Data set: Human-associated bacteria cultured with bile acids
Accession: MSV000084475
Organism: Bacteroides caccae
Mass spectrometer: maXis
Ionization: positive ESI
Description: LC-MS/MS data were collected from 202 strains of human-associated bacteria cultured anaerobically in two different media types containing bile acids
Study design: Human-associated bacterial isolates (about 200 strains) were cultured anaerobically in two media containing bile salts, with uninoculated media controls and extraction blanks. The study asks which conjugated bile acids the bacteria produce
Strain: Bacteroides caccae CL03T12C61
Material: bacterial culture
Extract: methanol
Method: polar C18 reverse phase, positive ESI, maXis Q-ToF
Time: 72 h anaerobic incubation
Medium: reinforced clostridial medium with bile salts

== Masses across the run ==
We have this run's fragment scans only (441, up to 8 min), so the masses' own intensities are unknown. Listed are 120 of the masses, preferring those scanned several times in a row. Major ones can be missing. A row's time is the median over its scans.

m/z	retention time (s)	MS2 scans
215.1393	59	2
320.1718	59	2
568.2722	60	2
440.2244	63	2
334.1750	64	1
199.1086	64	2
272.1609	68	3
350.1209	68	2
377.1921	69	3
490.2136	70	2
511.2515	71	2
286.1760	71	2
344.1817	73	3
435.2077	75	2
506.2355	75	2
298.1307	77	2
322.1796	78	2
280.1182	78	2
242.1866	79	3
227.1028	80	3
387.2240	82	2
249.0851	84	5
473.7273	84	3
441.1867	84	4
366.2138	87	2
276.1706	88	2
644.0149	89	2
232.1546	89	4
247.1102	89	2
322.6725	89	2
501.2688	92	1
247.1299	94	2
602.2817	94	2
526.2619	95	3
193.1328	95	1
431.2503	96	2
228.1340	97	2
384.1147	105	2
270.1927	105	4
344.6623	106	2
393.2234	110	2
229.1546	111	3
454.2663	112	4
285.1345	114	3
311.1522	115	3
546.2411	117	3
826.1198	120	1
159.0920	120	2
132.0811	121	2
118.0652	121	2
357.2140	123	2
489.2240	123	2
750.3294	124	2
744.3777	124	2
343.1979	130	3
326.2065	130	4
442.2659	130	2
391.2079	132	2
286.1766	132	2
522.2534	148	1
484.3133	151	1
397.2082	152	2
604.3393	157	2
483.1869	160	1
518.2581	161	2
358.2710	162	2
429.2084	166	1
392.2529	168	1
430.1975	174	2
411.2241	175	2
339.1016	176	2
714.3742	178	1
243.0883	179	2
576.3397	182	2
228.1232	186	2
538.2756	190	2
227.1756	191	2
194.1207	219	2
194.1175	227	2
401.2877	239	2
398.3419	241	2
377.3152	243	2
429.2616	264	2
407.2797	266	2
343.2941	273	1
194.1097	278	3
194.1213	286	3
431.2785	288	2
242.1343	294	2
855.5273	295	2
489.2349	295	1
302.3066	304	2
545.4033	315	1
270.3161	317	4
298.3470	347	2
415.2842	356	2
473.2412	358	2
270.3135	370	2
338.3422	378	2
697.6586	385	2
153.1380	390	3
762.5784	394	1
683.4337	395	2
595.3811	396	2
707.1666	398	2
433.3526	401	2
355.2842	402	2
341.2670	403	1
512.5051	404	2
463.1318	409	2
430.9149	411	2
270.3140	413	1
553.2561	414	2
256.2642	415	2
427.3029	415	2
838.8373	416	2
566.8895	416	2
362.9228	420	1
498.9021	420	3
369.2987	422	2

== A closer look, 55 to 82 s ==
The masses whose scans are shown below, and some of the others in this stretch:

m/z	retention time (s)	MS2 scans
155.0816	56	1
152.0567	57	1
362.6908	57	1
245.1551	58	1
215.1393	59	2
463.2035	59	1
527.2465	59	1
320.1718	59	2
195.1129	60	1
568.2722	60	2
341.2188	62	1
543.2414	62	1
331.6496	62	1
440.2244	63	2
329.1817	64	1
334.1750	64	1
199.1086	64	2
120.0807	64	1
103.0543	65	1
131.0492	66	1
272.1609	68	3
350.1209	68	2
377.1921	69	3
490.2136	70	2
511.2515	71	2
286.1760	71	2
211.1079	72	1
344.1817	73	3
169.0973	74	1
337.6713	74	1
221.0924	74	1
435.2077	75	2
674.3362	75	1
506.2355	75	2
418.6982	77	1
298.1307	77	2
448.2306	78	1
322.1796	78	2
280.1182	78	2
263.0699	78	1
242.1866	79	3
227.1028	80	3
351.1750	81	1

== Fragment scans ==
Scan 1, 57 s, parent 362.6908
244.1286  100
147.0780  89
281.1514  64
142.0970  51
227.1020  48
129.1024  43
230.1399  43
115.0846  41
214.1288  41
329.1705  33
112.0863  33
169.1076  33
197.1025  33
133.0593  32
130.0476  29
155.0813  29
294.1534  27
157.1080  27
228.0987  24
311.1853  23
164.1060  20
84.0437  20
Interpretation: Low-mass fragments fit 157.1080 C6H13N4O+, 142.0970 C6H12N3O+, 129.1024 C6H13N2O+, 112.0863 C5H10N3+, 84.0437 C4H6NO+. No formula scored well. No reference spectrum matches.

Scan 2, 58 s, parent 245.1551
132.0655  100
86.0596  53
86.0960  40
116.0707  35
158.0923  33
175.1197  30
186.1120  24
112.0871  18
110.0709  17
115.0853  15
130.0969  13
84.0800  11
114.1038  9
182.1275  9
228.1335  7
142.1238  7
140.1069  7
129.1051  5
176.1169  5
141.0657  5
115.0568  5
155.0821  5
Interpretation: Low-mass fragments fit 110.0709 C5H8N3+. No formula scored well. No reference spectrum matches.

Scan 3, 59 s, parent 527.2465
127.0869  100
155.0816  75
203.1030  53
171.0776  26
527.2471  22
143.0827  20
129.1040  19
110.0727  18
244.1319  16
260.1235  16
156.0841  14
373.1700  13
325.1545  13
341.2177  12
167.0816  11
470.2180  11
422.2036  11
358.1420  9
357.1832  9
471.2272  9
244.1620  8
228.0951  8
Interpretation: Low-mass fragments fit 127.0869 C6H11N2O+. Ranked ion formulas (unconfirmed): C23H41N2NaO8P+ 0.09. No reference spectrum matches.

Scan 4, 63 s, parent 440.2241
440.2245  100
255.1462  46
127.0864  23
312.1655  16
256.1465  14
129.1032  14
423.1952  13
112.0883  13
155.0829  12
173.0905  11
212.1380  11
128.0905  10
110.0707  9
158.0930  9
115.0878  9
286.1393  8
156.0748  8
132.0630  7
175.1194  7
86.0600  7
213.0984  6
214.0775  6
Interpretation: C18H30N7O6+; most likely C18H29N7O6 as [M+H]+. No structure assigned. A better scan would help confirm this. Confidence 0.82.
Peak formulas, by exact mass:
86.0600: C4H8NO+
110.0707: C5H8N3+
127.0864: C6H11N2O+
129.1032: C6H13N2O+
158.0930: C6H12N3O2+
175.1194: C6H15N4O2+
212.1380: C8H16N6O+•
213.0984: C8H13N4O3+
255.1462: C11H19N4O3+
286.1393: C12H20N3O5+
312.1655: C13H22N5O4+
440.2245: precursor
Structure candidates for C18H29N7O6 [M+H]+, most likely first:
N=C(N)NCCCC(NC(=O)C1CCCN1C(=O)CNC(=O)C1CCC(=O)N1)C(=O)O (in silico), p=0.13
other, p=0.87

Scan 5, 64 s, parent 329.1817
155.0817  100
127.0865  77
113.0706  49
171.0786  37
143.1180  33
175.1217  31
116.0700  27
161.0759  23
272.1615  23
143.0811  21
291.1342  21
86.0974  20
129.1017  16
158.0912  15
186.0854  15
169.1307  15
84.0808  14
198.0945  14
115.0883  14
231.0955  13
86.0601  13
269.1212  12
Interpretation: Best ion formula, uncertain: C14H25N4O5+. Confidence 0.57.
Peak formulas, by exact mass:
84.0808: C5H10N+
86.0601: C4H8NO+
86.0974: C5H12N+
113.0706: C5H9N2O+
116.0700: C5H10NO2+
127.0865: C6H11N2O+
129.1017: C6H13N2O+
143.0811: C6H11N2O2+
143.1180: C7H15N2O+
155.0817: C7H11N2O2+
171.0786: C10H9N3+•

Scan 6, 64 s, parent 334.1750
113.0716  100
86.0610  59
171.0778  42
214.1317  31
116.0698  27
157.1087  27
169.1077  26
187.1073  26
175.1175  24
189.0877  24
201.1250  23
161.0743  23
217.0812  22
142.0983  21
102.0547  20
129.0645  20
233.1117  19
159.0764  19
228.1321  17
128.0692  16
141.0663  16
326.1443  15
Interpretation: Low-mass fragments fit 169.1077 C7H13N4O+, 159.0764 C6H11N2O3+, 116.0698 C5H10NO2+, 113.0716 C5H9N2O+, 102.0547 C4H8NO2+, 86.0610 C4H8NO+. No formula scored well. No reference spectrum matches.

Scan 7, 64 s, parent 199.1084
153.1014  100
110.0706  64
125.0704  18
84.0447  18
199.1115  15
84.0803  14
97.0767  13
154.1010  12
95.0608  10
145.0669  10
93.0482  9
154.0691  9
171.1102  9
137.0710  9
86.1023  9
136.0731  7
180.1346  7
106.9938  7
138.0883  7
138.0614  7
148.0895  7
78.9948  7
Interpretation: C9H15N2O3+; most likely C9H14N2O3 as [M+H]+. No structure assigned. Confidence 0.73.
Peak formulas, by exact mass:
84.0447: C4H6NO+
84.0803: C5H10N+
95.0608: C5H7N2+
97.0767: C5H9N2+
125.0704: C6H9N2O+ (loss of C3H6O2)
137.0710: C7H9N2O+ (loss of C2H6O2)
153.1014: C8H13N2O+ (loss of CH2O2)

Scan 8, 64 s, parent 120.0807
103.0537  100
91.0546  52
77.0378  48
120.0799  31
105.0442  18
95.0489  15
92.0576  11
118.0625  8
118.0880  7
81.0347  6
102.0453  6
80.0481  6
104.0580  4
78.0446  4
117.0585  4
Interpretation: Composition C8H10N+; not identified further. A better scan would help confirm this. Confidence 0.98.
Peak formulas, by exact mass:
77.0378: C6H5+ (loss of C2H5N)
91.0546: C7H7+ (loss of CH3N)
103.0537: C8H7+ (loss of NH3)
120.0799: precursor

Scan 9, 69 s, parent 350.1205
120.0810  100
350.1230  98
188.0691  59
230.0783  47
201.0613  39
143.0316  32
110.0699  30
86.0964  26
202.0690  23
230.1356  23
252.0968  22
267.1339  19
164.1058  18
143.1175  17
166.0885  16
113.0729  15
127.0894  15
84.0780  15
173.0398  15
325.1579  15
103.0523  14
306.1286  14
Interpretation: Best ion formula, uncertain: C15H21NNaO7+. Confidence 0.59.
Peak formulas, by exact mass:
86.0964: C5H12N+
120.0810: C8H10N+
143.0316: C4H8NaO4+
188.0691: C9H11NNaO2+
202.0690: C6H13NNaO5+
230.0783: C11H13NNaO3+
350.1230: precursor

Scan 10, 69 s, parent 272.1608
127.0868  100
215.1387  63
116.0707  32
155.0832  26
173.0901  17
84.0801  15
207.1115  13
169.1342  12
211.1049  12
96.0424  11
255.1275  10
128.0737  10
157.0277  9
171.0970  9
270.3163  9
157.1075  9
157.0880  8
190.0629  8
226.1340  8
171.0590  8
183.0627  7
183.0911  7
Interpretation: Best ion formula, uncertain: C12H22N3O4+. Confidence 0.67.
Peak formulas, by exact mass:
84.0801: C5H10N+
116.0707: C5H10NO2+
127.0868: C6H11N2O+
169.1342: C9H17N2O+
183.0911: C12H11N2+
215.1387: C10H19N2O3+ (loss of C2H3NO)

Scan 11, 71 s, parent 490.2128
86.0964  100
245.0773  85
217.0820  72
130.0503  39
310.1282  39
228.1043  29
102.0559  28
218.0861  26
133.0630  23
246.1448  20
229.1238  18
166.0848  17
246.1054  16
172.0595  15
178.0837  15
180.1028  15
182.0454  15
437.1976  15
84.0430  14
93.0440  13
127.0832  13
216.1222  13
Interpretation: Low-mass fragments fit 130.0503 C5H8NO3+, 102.0559 C4H8NO2+, 93.0440 C5H5N2+, 86.0964 C5H12N+. No formula scored well. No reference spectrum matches.

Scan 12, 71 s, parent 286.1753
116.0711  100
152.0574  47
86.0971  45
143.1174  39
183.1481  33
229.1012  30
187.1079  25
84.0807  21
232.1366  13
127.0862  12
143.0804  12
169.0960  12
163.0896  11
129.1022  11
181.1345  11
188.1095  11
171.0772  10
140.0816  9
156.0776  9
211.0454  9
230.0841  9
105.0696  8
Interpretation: Best ion formula, uncertain: C13H24N3O4+. Confidence 0.82.
Peak formulas, by exact mass:
84.0807: C5H10N+
86.0971: C5H12N+
105.0696: C8H9+
116.0711: C5H10NO2+
127.0862: C6H11N2O+
129.1022: C6H13N2O+
140.0816: C6H10N3O+
143.1174: C7H15N2O+
152.0574: C7H8N2O2+•
156.0776: C6H10N3O2+
171.0772: C7H11N2O3+
181.1345: C10H17N2O+
183.1481: C10H19N2O+
187.1079: C8H15N2O3+ (loss of C5H9NO)
Structure candidates for C13H23N3O4 [M+H]+, most likely first:
CC(C)CC(N)C(=O)NCC(=O)N1CCCC1C(=O)O, p=0.31
Ile-Gly-Pro, CCC(C)C(N)C(=O)NCC(=O)N1CCCC1C(=O)O, p=0.11
Gly-Leu-Pro, CC(C)CC(NC(=O)CN)C(=O)N1CCCC1C(=O)O, p=0.08
Gly-Ile-Pro, CCC(C)C(NC(=O)CN)C(=O)N1CCCC1C(=O)O, p=0.05
Val-Ala-Pro, CC(NC(=O)C(N)C(C)C)C(=O)N1CCCC1C(=O)O, p=0.05
other, p=0.40

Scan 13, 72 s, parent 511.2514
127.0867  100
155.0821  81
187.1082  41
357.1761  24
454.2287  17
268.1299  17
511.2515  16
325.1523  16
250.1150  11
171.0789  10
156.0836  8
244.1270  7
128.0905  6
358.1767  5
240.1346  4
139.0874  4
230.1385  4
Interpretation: [M+H]+ of C22H34N6O8; a weak lead is CC(NC(=O)C1CCCN1C(=O)CNC(=O)C1CC(O)CN1C(=O)C1CCCN1C(=O)CN)C(=O)O or something close to it. Confidence 0.67.
Peak formulas, by exact mass:
127.0867: C6H11N2O+
139.0874: C7H11N2O+
155.0821: C7H11N2O2+
171.0789: C10H9N3+•
187.1082: C8H15N2O3+
230.1385: C11H20NO4+
240.1346: C11H18N3O3+
250.1150: C7H16N5O5+
268.1299: C12H18N3O4+
357.1761: C15H25N4O6+
454.2287: C20H32N5O7+ (loss of C2H3NO)
511.2515: precursor

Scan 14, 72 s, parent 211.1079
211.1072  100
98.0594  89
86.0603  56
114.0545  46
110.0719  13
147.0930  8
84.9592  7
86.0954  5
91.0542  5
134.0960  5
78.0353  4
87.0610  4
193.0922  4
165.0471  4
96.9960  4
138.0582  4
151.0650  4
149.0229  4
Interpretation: [M+H]+ of C10H14N2O3; a weak lead is Cyclic-Pro-hyp, O=C1C2CC(O)CN2C(=O)C2CCCN12 or something close to it. Confidence 0.60.
Peak formulas, by exact mass:
86.0603: C4H8NO+
91.0542: C7H7+
98.0594: C5H8NO+
114.0545: C5H8NO2+ (loss of C5H7NO)
134.0960: C9H12N+ (loss of CH3NO3)
211.1072: precursor

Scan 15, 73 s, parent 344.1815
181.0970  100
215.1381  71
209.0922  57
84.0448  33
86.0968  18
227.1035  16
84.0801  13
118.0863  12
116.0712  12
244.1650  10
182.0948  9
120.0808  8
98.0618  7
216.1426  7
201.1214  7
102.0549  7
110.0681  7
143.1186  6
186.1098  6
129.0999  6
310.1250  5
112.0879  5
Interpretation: [M+H]+ of C15H25N3O6; a weak lead is Glu-Pro-Val, CC(C)C(NC(=O)C1CCCN1C(=O)C(N)CCC(=O)O)C(=O)O or something close to it. Confidence 0.53.
Peak formulas, by exact mass:
84.0448: C4H6NO+
84.0801: C5H10N+
86.0968: C5H12N+
102.0549: C4H8NO2+
116.0712: C5H10NO2+
118.0863: C5H12NO2+
120.0808: C8H10N+
143.1186: C7H15N2O+
181.0970: C9H13N2O2+
209.0922: C10H13N2O3+
215.1381: C10H19N2O3+
227.1035: C10H15N2O4+
244.1650: C11H22N3O3+

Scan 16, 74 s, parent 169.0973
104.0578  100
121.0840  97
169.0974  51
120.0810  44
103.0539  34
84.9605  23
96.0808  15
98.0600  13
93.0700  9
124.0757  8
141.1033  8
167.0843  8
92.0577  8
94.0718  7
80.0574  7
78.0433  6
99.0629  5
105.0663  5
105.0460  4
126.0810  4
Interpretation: Best ion formula, uncertain: C8H13N2O2+.

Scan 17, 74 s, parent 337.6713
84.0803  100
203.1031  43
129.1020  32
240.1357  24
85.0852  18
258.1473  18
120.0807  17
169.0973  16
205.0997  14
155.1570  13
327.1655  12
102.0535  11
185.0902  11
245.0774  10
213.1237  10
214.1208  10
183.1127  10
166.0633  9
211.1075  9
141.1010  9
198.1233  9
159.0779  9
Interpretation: Low-mass fragments fit 120.0807 C8H10N+, 84.0803 C5H10N+. No formula scored well. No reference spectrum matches.

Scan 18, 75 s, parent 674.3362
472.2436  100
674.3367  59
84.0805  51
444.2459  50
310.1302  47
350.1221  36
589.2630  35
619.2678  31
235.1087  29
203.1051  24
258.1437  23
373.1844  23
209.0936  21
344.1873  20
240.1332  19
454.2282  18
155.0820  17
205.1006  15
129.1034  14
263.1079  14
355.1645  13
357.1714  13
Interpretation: Low-mass fragments fit 84.0805 C5H10N+. No formula scored well. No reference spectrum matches.

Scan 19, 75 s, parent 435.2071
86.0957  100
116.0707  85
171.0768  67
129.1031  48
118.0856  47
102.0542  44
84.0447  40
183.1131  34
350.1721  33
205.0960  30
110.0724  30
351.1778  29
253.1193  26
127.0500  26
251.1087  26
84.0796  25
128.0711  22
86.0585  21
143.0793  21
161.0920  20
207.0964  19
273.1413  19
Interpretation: Low-mass fragments fit 161.0920 C6H13N2O3+, 129.1031 C6H13N2O+, 128.0711 C6H10NO2+, 127.0500 C5H7N2O2+, 118.0856 C5H12NO2+, 116.0707 C5H10NO2+, 102.0542 C4H8NO2+, 86.0957 C5H12N+, 84.0447 C4H6NO+. No formula scored well. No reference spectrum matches.

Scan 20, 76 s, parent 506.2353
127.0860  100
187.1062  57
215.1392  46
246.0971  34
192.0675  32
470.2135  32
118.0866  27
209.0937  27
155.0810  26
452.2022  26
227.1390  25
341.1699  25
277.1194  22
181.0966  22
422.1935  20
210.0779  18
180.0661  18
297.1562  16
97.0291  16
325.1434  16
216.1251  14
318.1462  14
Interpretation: Best ion formula, uncertain: C21H36N3O11+. A better scan would help confirm this. Confidence 0.71.
Peak formulas, by exact mass:
97.0291: C5H5O2+
118.0866: C5H12NO2+
127.0860: C6H11N2O+
155.0810: C7H11N2O2+
180.0661: C9H10NO3+
181.0966: C9H13N2O2+
192.0675: C13H8N2+•
209.0937: C13H11N3+•
210.0779: C13H10N2O+•
215.1392: C10H19N2O3+
216.1251: C13H16N2O+•
227.1390: C11H19N2O3+
246.0971: C10H16NO6+
277.1194: C14H17N2O4+
297.1562: C15H23NO5+•
318.1462: C18H22O5+•
325.1434: C20H21O4+
341.1699: C16H25N2O6+
422.1935: C20H28N3O7+
452.2022: C21H30N3O8+ (loss of 3 H2O)
470.2135: C21H32N3O9+ (loss of 2 H2O)

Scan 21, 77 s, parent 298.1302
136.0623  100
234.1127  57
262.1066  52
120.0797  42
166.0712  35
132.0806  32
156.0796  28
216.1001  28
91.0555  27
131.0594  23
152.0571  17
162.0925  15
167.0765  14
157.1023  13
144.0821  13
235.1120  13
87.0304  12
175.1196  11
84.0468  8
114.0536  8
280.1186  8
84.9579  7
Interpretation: Composition C14H20NO6+; not identified further. A better scan would help confirm this.

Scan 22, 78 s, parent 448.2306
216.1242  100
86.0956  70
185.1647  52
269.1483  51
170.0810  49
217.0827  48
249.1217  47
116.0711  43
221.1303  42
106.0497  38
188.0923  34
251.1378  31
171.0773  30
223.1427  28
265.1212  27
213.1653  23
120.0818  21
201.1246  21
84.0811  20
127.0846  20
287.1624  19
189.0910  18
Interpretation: C19H34N3O9+; most likely C19H33N3O9 as [M+H]+. No structure assigned. A better scan would help confirm this. Confidence 0.74.
Peak formulas, by exact mass:
84.0811: C5H10N+
86.0956: C5H12N+
106.0497: C3H8NO3+
116.0711: C5H10NO2+
170.0810: C8H12NO3+
171.0773: C7H11N2O3+
185.1647: C10H21N2O+
188.0923: C8H14NO4+
189.0910: C12H13O2+
216.1242: C10H18NO4+
217.0827: C8H13N2O5+
223.1427: C12H19N2O2+
251.1378: C13H19N2O3+
269.1483: C13H21N2O4+
287.1624: C16H21N3O2+•
Structure candidates for C19H33N3O9 [M+H]+, most likely first:
CC(NC(=O)C(NCC(=O)C(O)C(O)C(O)CO)C(C)C)C(=O)N1CCCC1C(=O)O (in silico), p=0.13
other, p=0.87

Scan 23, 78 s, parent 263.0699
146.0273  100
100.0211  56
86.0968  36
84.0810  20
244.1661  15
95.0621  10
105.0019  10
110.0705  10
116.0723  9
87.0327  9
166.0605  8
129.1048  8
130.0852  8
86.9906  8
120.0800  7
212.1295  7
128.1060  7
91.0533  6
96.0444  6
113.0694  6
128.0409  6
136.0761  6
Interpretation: Low-mass fragments fit 136.0761 C8H10NO+, 120.0800 C8H10N+, 110.0705 C5H8N3+, 91.0533 C7H7+, 86.0968 C5H12N+, 84.0810 C5H10N+. Ranked ion formulas (unconfirmed): C9H15N2O5S+ 0.28. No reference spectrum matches.

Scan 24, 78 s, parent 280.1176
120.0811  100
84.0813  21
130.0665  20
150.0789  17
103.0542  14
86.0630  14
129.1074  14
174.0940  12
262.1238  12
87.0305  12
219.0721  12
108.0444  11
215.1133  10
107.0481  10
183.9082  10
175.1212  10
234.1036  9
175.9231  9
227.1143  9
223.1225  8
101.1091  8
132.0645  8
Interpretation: Best ion formula, uncertain: C14H18NO5+. Confidence 0.78.
Peak formulas, by exact mass:
84.0813: C5H10N+
103.0542: C8H7+
108.0444: C6H6NO+
120.0811: C8H10N+
132.0645: C5H10NO3+

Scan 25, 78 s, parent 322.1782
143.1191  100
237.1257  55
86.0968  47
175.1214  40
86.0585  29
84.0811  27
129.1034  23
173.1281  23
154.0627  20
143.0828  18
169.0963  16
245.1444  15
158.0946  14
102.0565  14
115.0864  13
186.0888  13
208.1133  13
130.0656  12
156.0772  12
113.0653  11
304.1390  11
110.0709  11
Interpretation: Low-mass fragments fit 130.0656 C9H8N+, 115.0864 C5H11N2O+, 110.0709 C5H8N3+, 86.0968 C5H12N+, 84.0811 C5H10N+. No formula scored well. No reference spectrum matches.

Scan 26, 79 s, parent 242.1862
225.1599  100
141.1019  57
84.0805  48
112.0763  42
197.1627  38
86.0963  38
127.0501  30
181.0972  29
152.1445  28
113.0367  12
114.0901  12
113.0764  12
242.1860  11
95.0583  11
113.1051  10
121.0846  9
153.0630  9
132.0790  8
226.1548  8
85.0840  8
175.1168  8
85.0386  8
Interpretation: Best ion formula, uncertain: C12H24N3O2+. Confidence 0.85.
Peak formulas, by exact mass:
84.0805: C5H10N+
86.0963: C5H12N+
112.0763: C6H10NO+
127.0501: C5H7N2O2+
141.1019: C7H13N2O+
225.1599: C12H21N2O2+ (loss of NH3)
226.1548: C11H20N3O2+ (loss of CH4)
242.1860: precursor
Structure candidates for C12H23N3O2 [M+H]+, most likely first:
3-(4-aminobutyl)-6-(2-methylpropyl)piperazine-2,5-dione, CC(C)CC1NC(=O)C(CCCCN)NC1=O, p=0.15
other, p=0.85

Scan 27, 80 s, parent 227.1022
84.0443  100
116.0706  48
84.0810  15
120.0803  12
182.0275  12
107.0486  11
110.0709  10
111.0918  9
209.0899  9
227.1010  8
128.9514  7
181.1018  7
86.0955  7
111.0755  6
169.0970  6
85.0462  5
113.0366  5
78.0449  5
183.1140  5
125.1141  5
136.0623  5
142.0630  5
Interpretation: C10H15N2O4+; most likely C10H14N2O4 as [M+H]+. No structure assigned. Confidence 0.80.
Peak formulas, by exact mass:
84.0443: C4H6NO+
84.0810: C5H10N+
86.0955: C5H12N+
107.0486: C7H7O+
111.0918: C6H11N2+
116.0706: C5H10NO2+
120.0803: C8H10N+
169.0970: C8H13N2O2+ (loss of C2H2O2)
227.1010: precursor

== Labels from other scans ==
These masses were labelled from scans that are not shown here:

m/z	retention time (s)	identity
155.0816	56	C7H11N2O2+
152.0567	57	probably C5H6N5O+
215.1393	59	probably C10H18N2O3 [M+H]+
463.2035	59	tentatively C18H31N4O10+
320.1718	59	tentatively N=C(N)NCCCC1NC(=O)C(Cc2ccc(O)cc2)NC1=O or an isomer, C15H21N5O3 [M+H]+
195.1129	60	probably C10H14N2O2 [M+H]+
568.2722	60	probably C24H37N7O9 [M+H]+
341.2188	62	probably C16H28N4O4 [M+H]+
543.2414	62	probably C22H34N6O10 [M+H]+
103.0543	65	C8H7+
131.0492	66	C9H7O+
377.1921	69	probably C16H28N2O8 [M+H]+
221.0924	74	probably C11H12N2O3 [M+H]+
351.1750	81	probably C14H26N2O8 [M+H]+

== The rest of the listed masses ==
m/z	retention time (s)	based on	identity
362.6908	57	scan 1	not assigned
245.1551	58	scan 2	not assigned
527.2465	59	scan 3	not assigned
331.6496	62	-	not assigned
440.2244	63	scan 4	probably C18H29N7O6 [M+H]+
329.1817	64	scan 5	tentatively C14H25N4O5+
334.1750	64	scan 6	not assigned
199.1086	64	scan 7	probably C9H14N2O3 [M+H]+
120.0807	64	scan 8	probably C8H10N+
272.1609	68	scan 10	tentatively C12H22N3O4+
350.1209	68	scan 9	tentatively C15H21NNaO7+
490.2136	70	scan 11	not assigned
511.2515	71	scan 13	tentatively CC(NC(=O)C1CCCN1C(=O)CNC(=O)C1CC(O)CN1C(=O)C1CCCN1C(=O)CN)C(=O)O or an isomer, C22H34N6O8 [M+H]+
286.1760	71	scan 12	tentatively C13H24N3O4+
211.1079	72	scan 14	tentatively Cyclic-Pro-hyp or an isomer, C10H14N2O3 [M+H]+
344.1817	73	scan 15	tentatively Glu-Pro-Val or an isomer, C15H25N3O6 [M+H]+
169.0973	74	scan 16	tentatively C8H13N2O2+
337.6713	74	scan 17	not assigned
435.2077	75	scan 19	not assigned
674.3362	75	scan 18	not assigned
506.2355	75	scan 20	tentatively C21H36N3O11+
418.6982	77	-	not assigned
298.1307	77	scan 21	probably C14H20NO6+
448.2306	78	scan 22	probably C19H33N3O9 [M+H]+
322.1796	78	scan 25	not assigned
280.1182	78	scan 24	tentatively C14H18NO5+
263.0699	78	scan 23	not assigned
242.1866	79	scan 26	tentatively C12H24N3O2+
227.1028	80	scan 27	probably C10H14N2O4 [M+H]+